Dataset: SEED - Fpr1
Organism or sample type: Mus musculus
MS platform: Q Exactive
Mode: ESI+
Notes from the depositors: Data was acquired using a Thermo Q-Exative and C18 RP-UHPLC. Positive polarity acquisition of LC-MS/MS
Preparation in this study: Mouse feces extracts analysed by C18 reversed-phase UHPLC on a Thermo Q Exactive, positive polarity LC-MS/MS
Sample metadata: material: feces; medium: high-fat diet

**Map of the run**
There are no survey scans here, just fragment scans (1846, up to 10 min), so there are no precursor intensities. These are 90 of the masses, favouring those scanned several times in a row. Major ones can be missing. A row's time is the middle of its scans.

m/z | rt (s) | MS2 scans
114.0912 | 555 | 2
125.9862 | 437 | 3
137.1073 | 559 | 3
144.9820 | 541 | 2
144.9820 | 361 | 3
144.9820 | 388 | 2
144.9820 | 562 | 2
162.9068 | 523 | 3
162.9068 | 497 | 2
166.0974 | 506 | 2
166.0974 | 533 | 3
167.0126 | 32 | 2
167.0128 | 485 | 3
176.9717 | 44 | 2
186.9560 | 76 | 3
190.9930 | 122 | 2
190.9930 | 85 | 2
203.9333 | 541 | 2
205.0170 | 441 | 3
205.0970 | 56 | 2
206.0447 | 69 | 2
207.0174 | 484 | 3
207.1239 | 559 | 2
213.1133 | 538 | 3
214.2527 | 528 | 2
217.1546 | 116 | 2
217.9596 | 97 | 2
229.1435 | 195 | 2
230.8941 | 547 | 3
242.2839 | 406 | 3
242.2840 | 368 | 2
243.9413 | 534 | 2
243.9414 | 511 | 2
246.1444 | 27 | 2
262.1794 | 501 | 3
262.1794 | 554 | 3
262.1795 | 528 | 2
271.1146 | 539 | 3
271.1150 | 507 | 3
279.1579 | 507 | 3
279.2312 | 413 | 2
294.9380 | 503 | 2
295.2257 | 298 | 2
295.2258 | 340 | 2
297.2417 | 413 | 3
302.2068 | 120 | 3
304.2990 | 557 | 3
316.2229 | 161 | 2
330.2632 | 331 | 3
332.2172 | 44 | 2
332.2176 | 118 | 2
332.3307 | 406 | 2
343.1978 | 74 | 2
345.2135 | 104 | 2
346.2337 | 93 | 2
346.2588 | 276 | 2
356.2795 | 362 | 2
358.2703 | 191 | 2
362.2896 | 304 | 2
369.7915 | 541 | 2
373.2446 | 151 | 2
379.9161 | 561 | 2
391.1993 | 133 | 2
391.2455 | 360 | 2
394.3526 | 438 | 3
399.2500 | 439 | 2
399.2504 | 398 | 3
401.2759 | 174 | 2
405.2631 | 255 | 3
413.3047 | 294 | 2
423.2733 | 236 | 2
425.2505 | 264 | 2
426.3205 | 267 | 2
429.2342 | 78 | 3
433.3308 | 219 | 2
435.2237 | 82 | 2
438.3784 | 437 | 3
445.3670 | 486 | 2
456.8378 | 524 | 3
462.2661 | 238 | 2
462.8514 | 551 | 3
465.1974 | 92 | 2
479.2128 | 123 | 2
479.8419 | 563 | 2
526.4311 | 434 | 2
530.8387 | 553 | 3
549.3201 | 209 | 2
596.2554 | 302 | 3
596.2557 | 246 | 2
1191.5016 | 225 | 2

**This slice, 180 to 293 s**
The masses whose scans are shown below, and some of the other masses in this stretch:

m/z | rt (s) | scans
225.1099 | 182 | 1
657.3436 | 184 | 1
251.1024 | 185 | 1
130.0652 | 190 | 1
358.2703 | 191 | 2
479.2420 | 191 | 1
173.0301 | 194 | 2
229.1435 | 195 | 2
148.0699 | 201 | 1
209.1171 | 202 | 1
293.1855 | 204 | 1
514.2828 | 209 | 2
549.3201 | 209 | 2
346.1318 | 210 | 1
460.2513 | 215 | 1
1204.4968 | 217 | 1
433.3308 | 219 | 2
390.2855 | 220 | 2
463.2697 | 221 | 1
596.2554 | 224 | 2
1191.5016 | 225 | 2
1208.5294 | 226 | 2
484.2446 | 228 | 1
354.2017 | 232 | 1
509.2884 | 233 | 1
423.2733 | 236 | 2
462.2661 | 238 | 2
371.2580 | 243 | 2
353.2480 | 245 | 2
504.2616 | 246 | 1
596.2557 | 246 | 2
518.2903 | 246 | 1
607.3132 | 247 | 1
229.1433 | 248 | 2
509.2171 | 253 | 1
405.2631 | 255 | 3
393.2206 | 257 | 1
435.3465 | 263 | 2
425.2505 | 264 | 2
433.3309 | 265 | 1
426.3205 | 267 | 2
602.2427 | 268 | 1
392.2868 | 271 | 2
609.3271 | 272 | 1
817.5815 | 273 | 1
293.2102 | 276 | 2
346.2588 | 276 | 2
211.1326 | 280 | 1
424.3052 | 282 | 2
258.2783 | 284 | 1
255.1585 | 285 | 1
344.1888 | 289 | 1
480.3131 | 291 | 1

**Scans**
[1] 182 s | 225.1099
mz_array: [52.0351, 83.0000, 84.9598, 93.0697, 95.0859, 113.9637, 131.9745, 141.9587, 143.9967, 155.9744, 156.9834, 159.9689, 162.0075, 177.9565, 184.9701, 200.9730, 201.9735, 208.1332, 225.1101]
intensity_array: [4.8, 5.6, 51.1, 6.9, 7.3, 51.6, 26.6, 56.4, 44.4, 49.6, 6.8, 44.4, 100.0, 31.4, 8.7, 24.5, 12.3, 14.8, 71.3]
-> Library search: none. No formula scored well. Fragments with one fitting formula: 95.0859 C7H11+.

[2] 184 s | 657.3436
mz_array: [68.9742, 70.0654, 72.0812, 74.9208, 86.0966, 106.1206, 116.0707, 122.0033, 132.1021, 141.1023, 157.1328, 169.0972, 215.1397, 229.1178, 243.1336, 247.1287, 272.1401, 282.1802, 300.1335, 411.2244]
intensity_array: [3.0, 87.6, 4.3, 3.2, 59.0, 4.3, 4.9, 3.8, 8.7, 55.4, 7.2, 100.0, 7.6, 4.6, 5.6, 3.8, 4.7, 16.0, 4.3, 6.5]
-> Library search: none. No formula scored well. Fragments with one fitting formula: 169.0972 C8H13N2O2+, 141.1023 C7H13N2O+, 132.1021 C6H14NO2+, 86.0966 C5H12N+, 70.0654 C4H8N+.

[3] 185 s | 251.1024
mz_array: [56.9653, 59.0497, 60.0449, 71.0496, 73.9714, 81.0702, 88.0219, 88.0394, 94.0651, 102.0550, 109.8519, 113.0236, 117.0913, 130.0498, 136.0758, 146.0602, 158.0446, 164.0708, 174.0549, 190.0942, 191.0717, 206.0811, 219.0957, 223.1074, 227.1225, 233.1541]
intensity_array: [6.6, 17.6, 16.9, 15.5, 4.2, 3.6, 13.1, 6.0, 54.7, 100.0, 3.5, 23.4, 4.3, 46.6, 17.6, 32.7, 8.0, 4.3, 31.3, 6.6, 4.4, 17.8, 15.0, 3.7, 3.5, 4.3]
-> [M+H]+ of C12H14N2O4; a weak lead is methyl 4-(2-aminophenyl)-2-formamido-4-oxobutanoate, COC(=O)C(CC(=O)c1ccccc1N)NC=O or something close to it.
Peaks:
  59.0497 C3H7O+
  60.0449 C2H6NO+
  71.0496 C4H7O+
  88.0394 C3H6NO2+
  94.0651 C6H8N+
  102.0550 C4H8NO2+
  113.0236 C5H5O3+
  130.0498 C5H8NO3+
  136.0758 C8H10NO+
  146.0602 C9H8NO+
  158.0446 C6H8NO4+
  164.0708 C9H10NO2+
  174.0549 C10H8NO2+
  206.0811 C11H12NO3+
Structure candidates for C12H14N2O4 [M+H]+, most likely first:
  methyl 4-(2-aminophenyl)-2-formamido-4-oxobutanoate, COC(=O)C(CC(=O)c1ccccc1N)NC=O (34%)
  not listed (66%)

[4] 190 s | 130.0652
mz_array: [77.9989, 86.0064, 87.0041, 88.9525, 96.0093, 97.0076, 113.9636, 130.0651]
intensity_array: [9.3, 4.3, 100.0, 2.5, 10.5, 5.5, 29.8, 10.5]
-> Composition C9H8N+; not identified further. Possibly formed in the source. Much of the strong signal is not assigned to this ion.

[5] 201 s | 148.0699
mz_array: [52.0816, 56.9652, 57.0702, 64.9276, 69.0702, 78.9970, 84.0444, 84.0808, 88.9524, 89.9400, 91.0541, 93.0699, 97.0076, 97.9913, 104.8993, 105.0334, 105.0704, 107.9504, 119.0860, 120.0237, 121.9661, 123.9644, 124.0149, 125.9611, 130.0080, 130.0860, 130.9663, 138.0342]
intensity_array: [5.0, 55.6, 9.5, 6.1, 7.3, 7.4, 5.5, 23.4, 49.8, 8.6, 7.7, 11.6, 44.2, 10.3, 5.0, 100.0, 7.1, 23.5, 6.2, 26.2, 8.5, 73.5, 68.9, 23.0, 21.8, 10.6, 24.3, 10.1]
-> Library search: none. No formula scored well.

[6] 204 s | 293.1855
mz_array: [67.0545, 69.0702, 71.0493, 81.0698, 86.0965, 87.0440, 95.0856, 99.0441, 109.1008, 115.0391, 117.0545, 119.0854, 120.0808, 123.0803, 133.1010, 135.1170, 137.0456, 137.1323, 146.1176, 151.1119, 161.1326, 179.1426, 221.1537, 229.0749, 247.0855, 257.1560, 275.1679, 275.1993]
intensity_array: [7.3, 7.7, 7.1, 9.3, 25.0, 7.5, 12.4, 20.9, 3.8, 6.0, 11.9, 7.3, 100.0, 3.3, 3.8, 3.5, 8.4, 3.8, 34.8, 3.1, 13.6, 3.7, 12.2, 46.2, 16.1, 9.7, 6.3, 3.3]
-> Likely formula C16H24N2O3 ([M+H]+, ion C16H25N2O3+).
Peaks:
  67.0545 C5H7+
  69.0702 C5H9+
  71.0493 C4H7O+
  81.0698 C6H9+
  86.0965 C5H12N+
  87.0440 C4H7O2+
  95.0856 C7H11+
  99.0441 C5H7O2+
  115.0391 C5H7O3+
  117.0545 C5H9O3+
  119.0854 C9H11+
  120.0808 C8H10N+
  146.1176 C7H16NO2+
  161.1326 C12H17+
  221.1537 C14H21O2+
Structure candidates for C16H24N2O3 [M+H]+, most likely first:
  COC(=O)C(CC(C)C)NC(=O)C(N)Cc1ccccc1 (40%)
  COC(=O)C(Cc1ccccc1)NC(=O)C(N)CC(C)C (11%)
  not listed (49%)

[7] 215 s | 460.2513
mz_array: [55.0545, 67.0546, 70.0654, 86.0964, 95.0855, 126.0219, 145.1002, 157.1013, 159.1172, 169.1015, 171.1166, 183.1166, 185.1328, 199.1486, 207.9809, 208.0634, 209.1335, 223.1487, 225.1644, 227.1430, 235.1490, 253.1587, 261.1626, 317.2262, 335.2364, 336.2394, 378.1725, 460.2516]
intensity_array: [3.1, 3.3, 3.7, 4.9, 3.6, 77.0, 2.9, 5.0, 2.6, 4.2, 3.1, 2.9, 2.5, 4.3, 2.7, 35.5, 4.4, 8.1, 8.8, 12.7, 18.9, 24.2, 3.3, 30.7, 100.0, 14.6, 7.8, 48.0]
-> Tentative composition C26H38NO4S+.
Peaks:
  86.0964 C5H12N+
  126.0219 C2H8NO3S+
  157.1013 C12H13+
  169.1015 C13H13+
  199.1486 C15H19+
  208.0634 C7H14NO4S+
  223.1487 C17H19+
  225.1644 C17H21+
  227.1430 C16H19O+
  235.1490 C18H19+
  253.1587 C18H21O+
  317.2262 C24H29+
  335.2364 C24H31O+
  378.1725 C20H28NO4S+
  460.2516 precursor
Structure candidates for C26H41NO6S [M+H-2H2O]+, most likely first:
  CC(CCC(=O)NCCS(=O)(=O)O)C1CCC2C3C(=O)CC4CC(O)CCC4(C)C3C=CC12C (in silico) (12%)
  not listed (88%)

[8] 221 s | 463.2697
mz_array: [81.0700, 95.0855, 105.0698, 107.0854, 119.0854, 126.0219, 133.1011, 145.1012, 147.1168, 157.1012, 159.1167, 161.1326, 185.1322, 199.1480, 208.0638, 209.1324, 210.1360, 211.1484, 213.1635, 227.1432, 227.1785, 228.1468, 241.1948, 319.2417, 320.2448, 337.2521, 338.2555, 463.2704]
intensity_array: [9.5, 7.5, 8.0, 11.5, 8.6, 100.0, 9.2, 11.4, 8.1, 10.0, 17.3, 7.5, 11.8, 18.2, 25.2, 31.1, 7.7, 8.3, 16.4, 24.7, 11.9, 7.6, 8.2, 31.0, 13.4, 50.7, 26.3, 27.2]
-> Composition C26H39O7+; not identified further. Possibly formed in the source.
Peaks:
  81.0700 C6H9+
  95.0855 C7H11+
  105.0698 C8H9+
  107.0854 C8H11+
  119.0854 C9H11+
  133.1011 C10H13+
  145.1012 C11H13+
  147.1168 C11H15+
  157.1012 C12H13+
  159.1167 C12H15+
  161.1326 C12H17+
  185.1322 C14H17+
  199.1480 C15H19+
  209.1324 C16H17+
  211.1484 C16H19+
  213.1635 C16H21+
  227.1432 C16H19O+
  227.1785 C17H23+
  241.1948 C18H25+
  319.2417 C24H31+
  337.2521 C24H33O+
  463.2704 precursor

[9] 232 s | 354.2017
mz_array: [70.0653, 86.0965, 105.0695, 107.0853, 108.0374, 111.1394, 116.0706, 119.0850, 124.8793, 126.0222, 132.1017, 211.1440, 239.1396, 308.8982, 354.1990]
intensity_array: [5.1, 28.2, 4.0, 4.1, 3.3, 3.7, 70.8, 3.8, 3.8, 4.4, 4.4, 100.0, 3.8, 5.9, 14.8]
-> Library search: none. Candidate ion formulas, none certain: C17H28N3O5+, score 0.87. If right, neutral C17H27N3O5, [M+H]+. Under C17H28N3O5+: fragment formulas: 211.1440 C11H19N2O2+, 132.1017 C6H14NO2+, 116.0706 C5H10NO2+, 107.0853 C8H11+, 86.0965 C5H12N+, 70.0653 C4H8N+.

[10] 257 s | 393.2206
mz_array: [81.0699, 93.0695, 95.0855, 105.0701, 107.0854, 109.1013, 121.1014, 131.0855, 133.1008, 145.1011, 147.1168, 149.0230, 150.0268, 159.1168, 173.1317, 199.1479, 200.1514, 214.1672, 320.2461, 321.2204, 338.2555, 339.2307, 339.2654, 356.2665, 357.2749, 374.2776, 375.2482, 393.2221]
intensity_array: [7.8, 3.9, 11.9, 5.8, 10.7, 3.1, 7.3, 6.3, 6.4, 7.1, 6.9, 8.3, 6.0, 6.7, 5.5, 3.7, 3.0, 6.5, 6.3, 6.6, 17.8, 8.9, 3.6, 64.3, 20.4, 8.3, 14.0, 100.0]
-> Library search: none. No formula scored well. Fragments with one fitting formula: 159.1168 C12H15+, 147.1168 C11H15+, 145.1011 C11H13+, 133.1008 C10H13+, 131.0855 C10H11+, 121.1014 C9H13+, 107.0854 C8H11+, 105.0701 C8H9+, 95.0855 C7H11+, 93.0695 C7H9+, 81.0699 C6H9+.

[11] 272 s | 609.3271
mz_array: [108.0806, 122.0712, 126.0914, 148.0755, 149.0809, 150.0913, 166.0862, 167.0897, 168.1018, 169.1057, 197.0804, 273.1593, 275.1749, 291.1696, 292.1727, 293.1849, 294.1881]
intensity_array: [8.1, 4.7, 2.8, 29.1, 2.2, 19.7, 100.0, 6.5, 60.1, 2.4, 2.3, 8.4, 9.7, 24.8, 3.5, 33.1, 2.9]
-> Composition C33H45N4O7+; not identified further. Class: Tetrapyrroles and derivatives.
Peaks:
  108.0806 C7H10N+
  122.0712 C6H8N3+
  148.0755 C9H10NO+
  150.0913 C9H12NO+
  166.0862 C9H12NO2+
  168.1018 C9H14NO2+
  273.1593 C16H21N2O2+
  275.1749 C16H23N2O2+
  291.1696 C16H23N2O3+
  293.1849 C16H25N2O3+

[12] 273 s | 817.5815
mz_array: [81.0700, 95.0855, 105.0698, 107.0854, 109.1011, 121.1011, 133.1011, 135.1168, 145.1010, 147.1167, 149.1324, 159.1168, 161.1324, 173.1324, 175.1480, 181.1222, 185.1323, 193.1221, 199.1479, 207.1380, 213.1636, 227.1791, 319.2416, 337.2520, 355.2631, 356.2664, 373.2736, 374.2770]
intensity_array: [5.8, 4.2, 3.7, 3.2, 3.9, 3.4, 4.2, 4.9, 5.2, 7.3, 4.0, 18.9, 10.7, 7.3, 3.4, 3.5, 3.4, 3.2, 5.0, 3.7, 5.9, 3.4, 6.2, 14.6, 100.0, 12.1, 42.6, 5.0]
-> Composition C48H81O10+; not identified further.
Peaks:
  81.0700 C6H9+
  95.0855 C7H11+
  133.1011 C10H13+
  135.1168 C10H15+
  145.1010 C11H13+
  147.1167 C11H15+
  159.1168 C12H15+
  161.1324 C12H17+
  173.1324 C13H17+
  199.1479 C15H19+
  213.1636 C16H21+
  319.2416 C24H31+
  337.2520 C24H33O+
  355.2631 C24H35O2+
  373.2736 C24H37O3+

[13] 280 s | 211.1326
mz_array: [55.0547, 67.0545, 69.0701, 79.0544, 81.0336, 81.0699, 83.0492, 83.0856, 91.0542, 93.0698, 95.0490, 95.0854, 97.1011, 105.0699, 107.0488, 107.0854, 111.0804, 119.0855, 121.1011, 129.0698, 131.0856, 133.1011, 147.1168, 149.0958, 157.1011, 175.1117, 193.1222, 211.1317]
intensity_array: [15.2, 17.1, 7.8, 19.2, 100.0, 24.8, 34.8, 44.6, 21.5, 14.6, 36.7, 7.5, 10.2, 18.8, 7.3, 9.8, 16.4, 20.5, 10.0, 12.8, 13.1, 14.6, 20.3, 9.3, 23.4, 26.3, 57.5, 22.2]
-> Composition C12H19O3+; not identified further.
Peaks:
  55.0547 C4H7+
  67.0545 C5H7+
  69.0701 C5H9+
  79.0544 C6H7+
  81.0336 C5H5O+
  81.0699 C6H9+
  83.0492 C5H7O+
  83.0856 C6H11+
  91.0542 C7H7+
  93.0698 C7H9+
  95.0490 C6H7O+
  95.0854 C7H11+
  97.1011 C7H13+
  105.0699 C8H9+
  107.0488 C7H7O+
  107.0854 C8H11+
  111.0804 C7H11O+
  119.0855 C9H11+
  121.1011 C9H13+
  129.0698 C10H9+
  131.0856 C10H11+
  133.1011 C10H13+
  147.1168 C11H15+
  149.0958 C10H13O+
  157.1011 C12H13+
  175.1117 C12H15O+
  193.1222 C12H17O2+
  211.1317 precursor

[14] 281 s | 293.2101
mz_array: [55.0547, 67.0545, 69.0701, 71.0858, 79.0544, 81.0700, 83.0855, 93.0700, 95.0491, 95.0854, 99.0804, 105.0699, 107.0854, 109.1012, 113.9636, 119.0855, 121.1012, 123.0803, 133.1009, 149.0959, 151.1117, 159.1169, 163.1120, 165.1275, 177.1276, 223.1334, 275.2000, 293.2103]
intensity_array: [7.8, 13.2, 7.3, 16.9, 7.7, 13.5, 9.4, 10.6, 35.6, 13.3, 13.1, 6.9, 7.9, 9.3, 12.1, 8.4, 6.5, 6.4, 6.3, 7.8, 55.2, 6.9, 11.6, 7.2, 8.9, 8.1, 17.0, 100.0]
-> Composition C18H29O3+; not identified further.
Peaks:
  55.0547 C4H7+
  67.0545 C5H7+
  69.0701 C5H9+
  71.0858 C5H11+
  79.0544 C6H7+
  81.0700 C6H9+
  83.0855 C6H11+
  93.0700 C7H9+
  95.0491 C6H7O+
  95.0854 C7H11+
  99.0804 C6H11O+
  105.0699 C8H9+
  107.0854 C8H11+
  109.1012 C8H13+
  119.0855 C9H11+
  121.1012 C9H13+
  123.0803 C8H11O+
  133.1009 C10H13+
  149.0959 C10H13O+
  151.1117 C10H15O+
  159.1169 C12H15+
  163.1120 C11H15O+
  165.1275 C11H17O+
  177.1276 C12H17O+
  223.1334 C13H19O3+
  275.2000 C18H27O2+
  293.2103 precursor

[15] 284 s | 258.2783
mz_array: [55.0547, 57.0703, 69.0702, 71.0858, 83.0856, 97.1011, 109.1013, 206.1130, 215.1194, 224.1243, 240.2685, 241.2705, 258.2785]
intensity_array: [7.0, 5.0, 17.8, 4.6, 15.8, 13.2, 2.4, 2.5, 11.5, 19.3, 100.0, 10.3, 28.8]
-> Likely formula C16H35NO ([M+H]+, ion C16H36NO+).
Peaks:
  55.0547 C4H7+
  57.0703 C4H9+
  69.0702 C5H9+
  71.0858 C5H11+
  83.0856 C6H11+
  97.1011 C7H13+
  240.2685 C16H34N+
  258.2785 precursor
Structure candidates for C16H35NO [M+H]+, most likely first:
  1-aminohexadecan-2-ol, CCCCCCCCCCCCCCC(O)CN (22%)
  CCCCCCCCCCCCC(O)CCCN (in silico) (3%)
  not listed (75%)

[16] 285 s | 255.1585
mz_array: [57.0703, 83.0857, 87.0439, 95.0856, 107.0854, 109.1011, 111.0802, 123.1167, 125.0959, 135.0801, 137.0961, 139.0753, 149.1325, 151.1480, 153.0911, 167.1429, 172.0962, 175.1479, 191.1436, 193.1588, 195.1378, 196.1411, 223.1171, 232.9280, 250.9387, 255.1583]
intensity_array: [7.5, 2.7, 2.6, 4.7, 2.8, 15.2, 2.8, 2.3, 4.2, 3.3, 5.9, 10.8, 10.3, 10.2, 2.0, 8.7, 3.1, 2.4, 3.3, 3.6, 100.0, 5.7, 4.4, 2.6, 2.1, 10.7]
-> Likely formula C14H22O4 ([M+H]+, ion C14H23O4+).
Peaks:
  57.0703 C4H9+
  95.0856 C7H11+
  109.1011 C8H13+
  125.0959 C8H13O+
  137.0961 C9H13O+
  139.0753 C8H11O2+
  149.1325 C11H17+
  151.1480 C11H19+
  167.1429 C11H19O+
  195.1378 C12H19O2+
  255.1583 precursor

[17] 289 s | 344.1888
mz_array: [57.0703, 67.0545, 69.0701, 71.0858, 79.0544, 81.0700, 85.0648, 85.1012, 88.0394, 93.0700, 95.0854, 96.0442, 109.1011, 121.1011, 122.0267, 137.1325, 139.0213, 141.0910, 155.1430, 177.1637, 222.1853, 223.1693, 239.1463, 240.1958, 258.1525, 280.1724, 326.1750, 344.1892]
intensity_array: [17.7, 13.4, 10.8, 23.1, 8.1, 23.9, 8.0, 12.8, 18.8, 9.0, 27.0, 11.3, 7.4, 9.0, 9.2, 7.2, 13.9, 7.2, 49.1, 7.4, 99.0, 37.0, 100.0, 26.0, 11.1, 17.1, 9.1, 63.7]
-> Likely formula C17H29NO4S ([M+H]+, ion C17H30NO4S+). Class: Carboxylic acids and derivatives.
Peaks:
  57.0703 C4H9+
  67.0545 C5H7+
  69.0701 C5H9+
  71.0858 C5H11+
  79.0544 C6H7+
  81.0700 C6H9+
  85.0648 C5H9O+
  85.1012 C6H13+
  88.0394 C3H6NO2+
  93.0700 C7H9+
  95.0854 C7H11+
  96.0442 C5H6NO+
  109.1011 C8H13+
  121.1011 C9H13+
  122.0267 C3H8NO2S+
  137.1325 C10H17+
  139.0213 C7H7OS+
  141.0910 C8H13O2+
  155.1430 C10H19O+
  177.1637 C13H21+
  222.1853 C14H24NO+
  223.1693 C14H23O2+
  239.1463 C14H23OS+
  240.1958 C14H26NO2+
  258.1525 C13H24NO2S+
  280.1724 C16H26NOS+
  344.1892 precursor

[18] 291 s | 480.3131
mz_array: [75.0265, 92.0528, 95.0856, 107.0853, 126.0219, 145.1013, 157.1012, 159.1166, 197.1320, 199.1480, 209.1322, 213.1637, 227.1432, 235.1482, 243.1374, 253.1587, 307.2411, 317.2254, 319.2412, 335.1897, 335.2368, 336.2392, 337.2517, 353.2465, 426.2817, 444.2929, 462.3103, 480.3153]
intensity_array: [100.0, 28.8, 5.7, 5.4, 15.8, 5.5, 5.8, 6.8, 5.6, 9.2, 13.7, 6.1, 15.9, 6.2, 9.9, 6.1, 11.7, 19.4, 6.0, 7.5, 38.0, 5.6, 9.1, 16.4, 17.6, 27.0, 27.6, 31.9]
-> Likely formula C27H45NO4S ([M+H]+, ion C27H46NO4S+). Class: Steroids and steroid derivatives.
Peaks:
  75.0265 C3H7S+
  92.0528 C3H10NS+
  95.0856 C7H11+
  107.0853 C8H11+
  126.0219 C2H8NO3S+
  145.1013 C11H13+
  157.1012 C12H13+
  159.1166 C12H15+
  197.1320 C15H17+
  199.1480 C15H19+
  209.1322 C16H17+
  213.1637 C16H21+
  227.1432 C16H19O+
  235.1482 C18H19+
  243.1374 C16H19O2+
  253.1587 C18H21O+
  317.2254 C24H29+
  319.2412 C24H31+
  335.2368 C24H31O+
  337.2517 C24H33O+
  353.2465 C24H33O2+
  426.2817 C27H40NOS+
  444.2929 C27H42NO2S+
  480.3153 precursor
Structure candidates for C27H45NO4S [M+H]+, most likely first:
  CSCCNC(=O)CCC(C)C1CCC2C3C(O)CC4CC(O)CCC4(C)C3CC(=O)C12C (in silico) (21%)
  not listed (79%)

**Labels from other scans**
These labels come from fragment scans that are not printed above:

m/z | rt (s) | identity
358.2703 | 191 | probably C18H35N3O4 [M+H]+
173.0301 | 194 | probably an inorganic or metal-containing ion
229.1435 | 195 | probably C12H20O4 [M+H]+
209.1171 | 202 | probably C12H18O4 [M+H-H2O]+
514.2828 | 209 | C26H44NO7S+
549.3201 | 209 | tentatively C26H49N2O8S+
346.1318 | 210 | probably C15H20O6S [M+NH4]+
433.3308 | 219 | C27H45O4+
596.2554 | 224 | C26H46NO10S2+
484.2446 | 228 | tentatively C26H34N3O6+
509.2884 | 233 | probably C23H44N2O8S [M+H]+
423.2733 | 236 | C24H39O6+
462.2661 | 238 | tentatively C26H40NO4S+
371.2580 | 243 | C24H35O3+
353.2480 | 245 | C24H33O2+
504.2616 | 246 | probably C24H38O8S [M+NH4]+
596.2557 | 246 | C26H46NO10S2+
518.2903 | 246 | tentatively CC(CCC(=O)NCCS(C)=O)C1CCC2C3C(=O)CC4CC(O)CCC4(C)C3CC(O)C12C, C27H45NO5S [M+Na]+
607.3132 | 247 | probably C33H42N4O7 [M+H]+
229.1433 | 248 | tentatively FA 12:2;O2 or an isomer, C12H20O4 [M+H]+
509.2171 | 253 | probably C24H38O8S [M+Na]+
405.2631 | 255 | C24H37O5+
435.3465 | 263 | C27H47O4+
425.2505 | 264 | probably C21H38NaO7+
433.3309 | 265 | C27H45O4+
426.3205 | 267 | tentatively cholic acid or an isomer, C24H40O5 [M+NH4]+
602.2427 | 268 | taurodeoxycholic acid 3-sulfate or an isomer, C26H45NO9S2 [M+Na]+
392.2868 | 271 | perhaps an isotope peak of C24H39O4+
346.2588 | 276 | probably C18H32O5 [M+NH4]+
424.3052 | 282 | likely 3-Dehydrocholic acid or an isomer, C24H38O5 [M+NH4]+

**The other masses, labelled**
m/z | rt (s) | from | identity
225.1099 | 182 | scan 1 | unknown
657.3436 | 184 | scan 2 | unknown
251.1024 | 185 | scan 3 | tentatively methyl 4-(2-aminophenyl)-2-formamido-4-oxobutanoate or an isomer, C12H14N2O4 [M+H]+
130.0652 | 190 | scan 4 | probably C9H8N+ (the spectrum may be mixed)
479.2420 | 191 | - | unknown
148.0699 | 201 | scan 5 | unknown
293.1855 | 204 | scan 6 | probably C16H24N2O3 [M+H]+
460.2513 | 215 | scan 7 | tentatively C26H38NO4S+
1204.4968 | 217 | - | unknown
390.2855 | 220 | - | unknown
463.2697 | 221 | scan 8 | probably C26H39O7+
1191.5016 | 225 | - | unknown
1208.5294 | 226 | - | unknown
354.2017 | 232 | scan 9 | unknown
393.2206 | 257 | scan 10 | unknown
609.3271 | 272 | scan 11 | C33H45N4O7+
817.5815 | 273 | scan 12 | C48H81O10+
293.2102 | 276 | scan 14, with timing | probably [M+H-2H2O]+ of the molecule that gives 346.2588 (C18H32O5)
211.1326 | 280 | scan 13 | C12H19O3+
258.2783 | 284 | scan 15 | probably C16H35NO [M+H]+
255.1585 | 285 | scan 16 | probably C14H22O4 [M+H]+
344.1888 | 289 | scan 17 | probably C17H29NO4S [M+H]+
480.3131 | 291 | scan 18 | probably C27H45NO4S [M+H]+

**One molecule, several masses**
- At 276 s, 2 masses probably come from one molecule, C18H32O5: 346.2588 [M+NH4]+ and 293.2102 [M+H-2H2O]+.